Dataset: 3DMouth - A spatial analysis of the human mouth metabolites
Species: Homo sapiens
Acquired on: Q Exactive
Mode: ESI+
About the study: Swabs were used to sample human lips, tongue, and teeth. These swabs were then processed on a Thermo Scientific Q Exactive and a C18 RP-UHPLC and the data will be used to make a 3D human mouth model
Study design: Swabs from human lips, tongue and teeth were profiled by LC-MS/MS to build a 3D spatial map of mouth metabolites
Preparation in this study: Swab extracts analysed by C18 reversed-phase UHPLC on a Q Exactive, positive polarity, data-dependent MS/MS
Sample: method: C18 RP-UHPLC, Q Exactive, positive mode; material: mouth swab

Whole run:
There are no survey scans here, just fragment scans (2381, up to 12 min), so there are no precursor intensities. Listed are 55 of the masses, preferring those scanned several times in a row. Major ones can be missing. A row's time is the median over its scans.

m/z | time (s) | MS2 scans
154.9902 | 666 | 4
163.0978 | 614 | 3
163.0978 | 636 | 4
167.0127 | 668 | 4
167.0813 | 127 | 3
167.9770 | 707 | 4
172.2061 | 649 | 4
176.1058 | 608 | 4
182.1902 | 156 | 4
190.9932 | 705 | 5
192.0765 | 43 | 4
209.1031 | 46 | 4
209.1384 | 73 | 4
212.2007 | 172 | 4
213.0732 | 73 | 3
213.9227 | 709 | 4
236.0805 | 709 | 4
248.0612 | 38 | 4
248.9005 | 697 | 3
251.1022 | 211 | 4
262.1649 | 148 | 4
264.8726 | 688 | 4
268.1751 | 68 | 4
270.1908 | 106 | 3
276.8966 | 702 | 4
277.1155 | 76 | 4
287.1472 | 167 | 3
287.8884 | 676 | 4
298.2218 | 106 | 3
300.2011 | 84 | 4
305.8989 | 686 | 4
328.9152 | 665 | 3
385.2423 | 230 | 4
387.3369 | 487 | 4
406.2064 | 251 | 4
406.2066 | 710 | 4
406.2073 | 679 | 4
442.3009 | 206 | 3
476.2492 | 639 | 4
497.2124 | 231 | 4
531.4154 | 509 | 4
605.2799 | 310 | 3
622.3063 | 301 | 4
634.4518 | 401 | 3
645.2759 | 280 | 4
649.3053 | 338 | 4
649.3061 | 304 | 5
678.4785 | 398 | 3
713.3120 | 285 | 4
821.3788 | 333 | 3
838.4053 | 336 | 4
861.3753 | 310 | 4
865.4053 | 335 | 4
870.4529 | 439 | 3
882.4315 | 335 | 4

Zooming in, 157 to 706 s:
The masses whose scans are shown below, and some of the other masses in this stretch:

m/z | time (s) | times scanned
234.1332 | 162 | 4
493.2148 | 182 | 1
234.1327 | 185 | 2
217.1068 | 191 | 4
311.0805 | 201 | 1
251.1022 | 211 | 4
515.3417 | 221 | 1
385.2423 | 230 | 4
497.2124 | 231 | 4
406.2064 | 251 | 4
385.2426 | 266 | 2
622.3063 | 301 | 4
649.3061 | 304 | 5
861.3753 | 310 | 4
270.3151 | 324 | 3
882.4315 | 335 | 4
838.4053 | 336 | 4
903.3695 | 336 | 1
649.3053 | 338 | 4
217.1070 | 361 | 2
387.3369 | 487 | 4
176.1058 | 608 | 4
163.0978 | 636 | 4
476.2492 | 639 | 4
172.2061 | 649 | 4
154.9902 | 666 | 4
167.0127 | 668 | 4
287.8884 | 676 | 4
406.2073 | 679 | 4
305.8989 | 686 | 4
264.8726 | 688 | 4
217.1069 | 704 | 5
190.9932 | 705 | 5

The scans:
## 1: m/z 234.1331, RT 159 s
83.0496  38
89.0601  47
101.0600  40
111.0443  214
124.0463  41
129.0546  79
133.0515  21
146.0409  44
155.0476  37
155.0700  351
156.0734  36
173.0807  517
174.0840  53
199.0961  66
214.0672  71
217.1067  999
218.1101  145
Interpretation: [M+NH4]+ of C10H16O5; best candidate, uncertain: Lactone G (AA-DEG), O=C1CCCCC(=O)OCCOCCO1.
Peaks: 89.0601 = C4H9O2+; 101.0600 = C5H9O2+; 111.0443 = C6H7O2+; 129.0546 = C6H9O3+; 173.0807 = C8H13O4+ (loss of C2H7NO); 199.0961 = C10H15O4+ (loss of H2O + NH3); 217.1067 = C10H17O5+ (loss of NH3)
Chance of each structure for C10H16O5 [M+NH4]+: Lactone G (AA-DEG), O=C1CCCCC(=O)OCCOCCO1 0.59; none of these 0.41

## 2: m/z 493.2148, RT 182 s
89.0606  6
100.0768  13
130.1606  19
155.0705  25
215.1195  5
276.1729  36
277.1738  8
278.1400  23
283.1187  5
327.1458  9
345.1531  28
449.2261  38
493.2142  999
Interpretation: Likely formula C22H34N2O9 ([M+Na]+, ion C22H34N2NaO9+). Another ion of the same compound would help confirm this.
Peaks: 89.0606 = C4H9O2+; 100.0768 = C5H10NO+; 130.1606 = C8H20N+; 215.1195 = C13H15N2O+; 449.2261 = C21H34N2NaO7+ (loss of CO2); 493.2142 = C22H34N2NaO9+ precursor

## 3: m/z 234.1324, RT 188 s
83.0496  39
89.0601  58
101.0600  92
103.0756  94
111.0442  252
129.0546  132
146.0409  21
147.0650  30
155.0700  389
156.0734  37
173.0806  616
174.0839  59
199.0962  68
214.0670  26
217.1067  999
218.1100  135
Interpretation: [M+NH4]+ of C10H16O5; best candidate, uncertain: Lactone G (AA-DEG), O=C1CCCCC(=O)OCCOCCO1.
Peaks: 89.0601 = C4H9O2+; 101.0600 = C5H9O2+; 103.0756 = C5H11O2+; 111.0442 = C6H7O2+; 129.0546 = C6H9O3+; 173.0806 = C8H13O4+ (loss of C2H7NO); 199.0962 = C10H15O4+ (loss of H2O + NH3); 217.1067 = C10H17O5+ (loss of NH3)
Chance of each structure for C10H16O5 [M+NH4]+: Lactone G (AA-DEG), O=C1CCCCC(=O)OCCOCCO1 0.59; none of these 0.41

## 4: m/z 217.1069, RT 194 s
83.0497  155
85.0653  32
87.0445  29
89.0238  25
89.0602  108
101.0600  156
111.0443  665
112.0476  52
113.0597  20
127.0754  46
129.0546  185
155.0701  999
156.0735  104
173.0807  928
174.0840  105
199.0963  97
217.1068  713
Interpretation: [M+H]+ of C10H16O5; a weak lead is Lactone G (AA-DEG), O=C1CCCCC(=O)OCCOCCO1 or something close to it.
Peaks: 83.0497 = C5H7O+; 89.0602 = C4H9O2+; 101.0600 = C5H9O2+; 111.0443 = C6H7O2+; 127.0754 = C7H11O2+ (loss of C3H6O3); 129.0546 = C6H9O3+ (loss of C4H8O2); 173.0807 = C8H13O4+ (loss of C2H4O); 199.0963 = C10H15O4+ (loss of H2O); 217.1068 = C10H17O5+ precursor
Chance of each structure for C10H16O5 [M+H]+: Lactone G (AA-DEG), O=C1CCCCC(=O)OCCOCCO1 0.31; none of these 0.69

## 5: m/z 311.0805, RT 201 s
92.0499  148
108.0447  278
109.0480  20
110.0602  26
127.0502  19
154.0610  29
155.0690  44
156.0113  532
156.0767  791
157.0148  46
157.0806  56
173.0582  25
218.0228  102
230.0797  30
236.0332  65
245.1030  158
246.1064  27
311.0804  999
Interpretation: [M+H]+ of C12H14N4O4S, probably Sulfadimethoxine, COc1cc(NS(=O)(=O)c2ccc(N)cc2)nc(OC)n1. Likely class: Benzene and substituted derivatives.
Peaks: 92.0499 = C6H6N+ (piece *c1ccc(N)cc1); 108.0447 = C6H6NO+; 156.0113 = C6H6NO2S+ (piece *S(=O)(=O)c1ccc(N)cc1); 156.0767 = C6H10N3O2+ (piece *Nc1cc(OC)nc(OC)n1); 245.1030 = C12H13N4O2+ (loss of H2O2S); 311.0804 = C12H15N4O4S+ precursor
Chance of each structure for C12H14N4O4S [M+H]+: Sulfadimethoxine, COc1cc(NS(=O)(=O)c2ccc(N)cc2)nc(OC)n1 0.79; sulphamoprine, COc1cc(OC)nc(NS(=O)(=O)c2ccc(N)cc2)n1 0.09; Sulfadoxine, COc1ncnc(NS(=O)(=O)c2ccc(N)cc2)c1OC 0.05; none of these 0.07

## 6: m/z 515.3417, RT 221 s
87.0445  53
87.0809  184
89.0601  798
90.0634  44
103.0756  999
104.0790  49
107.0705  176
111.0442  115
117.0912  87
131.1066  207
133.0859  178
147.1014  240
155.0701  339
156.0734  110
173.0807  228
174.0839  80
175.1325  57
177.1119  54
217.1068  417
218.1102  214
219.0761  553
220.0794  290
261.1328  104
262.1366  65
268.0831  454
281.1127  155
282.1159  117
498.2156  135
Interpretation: Tentative composition C24H51O11+.
Peaks: 87.0445 = C4H7O2+; 87.0809 = C5H11O+; 89.0601 = C4H9O2+; 103.0756 = C5H11O2+; 107.0705 = C4H11O3+; 111.0442 = C6H7O2+; 117.0912 = C6H13O2+; 131.1066 = C7H15O2+; 147.1014 = C7H15O3+; 173.0807 = C8H13O4+; 175.1325 = C9H19O3+; 177.1119 = C8H17O4+; 217.1068 = C10H17O5+; 261.1328 = C12H21O6+
Chance of each structure for C24H50O11 [M+H]+: COCCOCCOCCOCCOCCOCCOCCOCCOCCOCCOC(C)C 0.41; none of these 0.59

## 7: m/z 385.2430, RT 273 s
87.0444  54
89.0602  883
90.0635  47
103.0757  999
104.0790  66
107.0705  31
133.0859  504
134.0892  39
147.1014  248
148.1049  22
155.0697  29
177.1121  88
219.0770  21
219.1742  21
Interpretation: [M+H]+ of C17H36O9; best candidate, uncertain: COCCOCCOCCOCCOCCOCCOCCOCCO. Likely class: Organooxygen compounds.
Peaks: 87.0444 = C4H7O2+; 89.0602 = C4H9O2+; 103.0757 = C5H11O2+; 147.1014 = C7H15O3+; 177.1121 = C8H17O4+
Chance of each structure for C17H36O9 [M+H]+: COCCOCCOCCOCCOCCOCCOCCOCCO 0.53; none of these 0.47

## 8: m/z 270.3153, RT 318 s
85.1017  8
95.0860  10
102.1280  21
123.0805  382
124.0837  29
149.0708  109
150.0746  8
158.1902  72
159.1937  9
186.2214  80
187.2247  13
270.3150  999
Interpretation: Ion formula C18H40N+; adduct and structure open.

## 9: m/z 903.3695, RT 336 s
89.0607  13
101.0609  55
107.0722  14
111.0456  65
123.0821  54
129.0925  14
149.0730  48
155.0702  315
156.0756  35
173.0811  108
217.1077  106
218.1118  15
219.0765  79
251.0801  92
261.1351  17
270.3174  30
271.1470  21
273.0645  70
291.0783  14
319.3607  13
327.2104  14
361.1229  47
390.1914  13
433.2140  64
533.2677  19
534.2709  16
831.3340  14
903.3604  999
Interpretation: Likely formula C40H64O20 ([M+K]+, ion C40H64KO20+). Another ion of the same compound would help confirm this.
Peaks: 89.0607 = C4H9O2+; 101.0609 = C5H9O2+; 107.0722 = C4H11O3+; 111.0456 = C6H7O2+; 123.0821 = C8H11O+; 129.0925 = C7H13O2+; 149.0730 = C8H14K+; 173.0811 = C8H13O4+; 217.1077 = C10H17O5+; 219.0765 = C11H16KO2+; 261.1351 = C12H21O6+; 273.0645 = C11H13O8+; 533.2677 = C24H46KO10+; 831.3340 = C37H60KO18+ (loss of C3H4O2); 903.3604 = C40H64KO20+ precursor

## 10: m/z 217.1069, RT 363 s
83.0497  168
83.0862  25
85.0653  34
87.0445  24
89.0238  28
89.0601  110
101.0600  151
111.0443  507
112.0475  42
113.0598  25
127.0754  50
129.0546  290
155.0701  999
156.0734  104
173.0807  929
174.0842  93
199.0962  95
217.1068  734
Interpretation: [M+H]+ of C10H16O5; best candidate, uncertain: Lactone G (AA-DEG), O=C1CCCCC(=O)OCCOCCO1.
Peaks: 83.0497 = C5H7O+; 89.0601 = C4H9O2+; 101.0600 = C5H9O2+; 111.0443 = C6H7O2+; 127.0754 = C7H11O2+ (loss of C3H6O3); 129.0546 = C6H9O3+ (loss of C4H8O2); 173.0807 = C8H13O4+ (loss of C2H4O); 199.0962 = C10H15O4+ (loss of H2O); 217.1068 = C10H17O5+ precursor
Chance of each structure for C10H16O5 [M+H]+: Lactone G (AA-DEG), O=C1CCCCC(=O)OCCOCCO1 0.63; none of these 0.37

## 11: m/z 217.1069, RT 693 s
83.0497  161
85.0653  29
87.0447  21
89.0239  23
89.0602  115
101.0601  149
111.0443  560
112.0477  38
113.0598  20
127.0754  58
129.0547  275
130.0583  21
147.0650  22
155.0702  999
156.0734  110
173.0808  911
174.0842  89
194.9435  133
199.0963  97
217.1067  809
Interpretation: [M+H]+ of C10H16O5; best candidate, uncertain: Lactone G (AA-DEG), O=C1CCCCC(=O)OCCOCCO1.
Peaks: 83.0497 = C5H7O+; 89.0602 = C4H9O2+; 101.0601 = C5H9O2+; 111.0443 = C6H7O2+; 127.0754 = C7H11O2+ (loss of C3H6O3); 129.0547 = C6H9O3+ (loss of C4H8O2); 173.0808 = C8H13O4+ (loss of C2H4O); 199.0963 = C10H15O4+ (loss of H2O); 217.1067 = C10H17O5+ precursor
Chance of each structure for C10H16O5 [M+H]+: Lactone G (AA-DEG), O=C1CCCCC(=O)OCCOCCO1 0.63; none of these 0.37

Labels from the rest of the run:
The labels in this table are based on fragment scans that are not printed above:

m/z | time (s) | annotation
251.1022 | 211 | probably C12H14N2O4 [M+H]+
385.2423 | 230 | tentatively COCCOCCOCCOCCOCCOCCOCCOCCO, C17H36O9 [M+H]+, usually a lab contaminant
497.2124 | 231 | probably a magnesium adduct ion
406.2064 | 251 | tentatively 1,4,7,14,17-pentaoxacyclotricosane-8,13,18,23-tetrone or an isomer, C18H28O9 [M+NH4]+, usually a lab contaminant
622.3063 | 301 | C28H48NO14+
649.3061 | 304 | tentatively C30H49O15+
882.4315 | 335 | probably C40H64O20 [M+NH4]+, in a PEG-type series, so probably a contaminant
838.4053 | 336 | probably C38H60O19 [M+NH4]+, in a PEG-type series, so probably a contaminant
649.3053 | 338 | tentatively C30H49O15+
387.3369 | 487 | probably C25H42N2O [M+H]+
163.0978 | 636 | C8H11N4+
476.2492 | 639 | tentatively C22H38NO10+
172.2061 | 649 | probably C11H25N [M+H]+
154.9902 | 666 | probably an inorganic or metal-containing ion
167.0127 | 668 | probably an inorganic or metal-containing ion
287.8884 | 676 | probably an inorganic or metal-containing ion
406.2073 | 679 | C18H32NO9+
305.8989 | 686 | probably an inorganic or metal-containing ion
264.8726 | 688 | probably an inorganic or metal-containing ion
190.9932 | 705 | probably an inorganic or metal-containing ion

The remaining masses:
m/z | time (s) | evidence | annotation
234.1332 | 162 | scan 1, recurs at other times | tentatively Lactone G (AA-DEG), C10H16O5 [M+NH4]+, usually a lab contaminant (perhaps background, or a peak's tail)
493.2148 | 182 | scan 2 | probably C22H34N2O9 [M+Na]+
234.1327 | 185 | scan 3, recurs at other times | tentatively Lactone G (AA-DEG), C10H16O5 [M+NH4]+, usually a lab contaminant (perhaps background, or a peak's tail)
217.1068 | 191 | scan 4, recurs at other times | tentatively Lactone G (AA-DEG) or an isomer, C10H16O5 [M+H]+, usually a lab contaminant (perhaps background, or a peak's tail)
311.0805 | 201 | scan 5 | likely Sulfadimethoxine, C12H14N4O4S [M+H]+, often an added standard
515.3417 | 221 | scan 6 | tentatively C24H51O11+
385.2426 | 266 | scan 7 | tentatively COCCOCCOCCOCCOCCOCCOCCOCCO, C17H36O9 [M+H]+, usually a lab contaminant
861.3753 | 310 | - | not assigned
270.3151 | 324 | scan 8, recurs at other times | probably C18H40N+ (perhaps background, or a peak's tail)
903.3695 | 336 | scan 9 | probably C40H64O20 [M+K]+
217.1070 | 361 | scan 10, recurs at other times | tentatively Lactone G (AA-DEG), C10H16O5 [M+H]+, usually a lab contaminant (perhaps background, or a peak's tail)
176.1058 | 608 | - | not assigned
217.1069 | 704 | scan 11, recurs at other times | tentatively Lactone G (AA-DEG), C10H16O5 [M+H]+, usually a lab contaminant (perhaps background, or a peak's tail)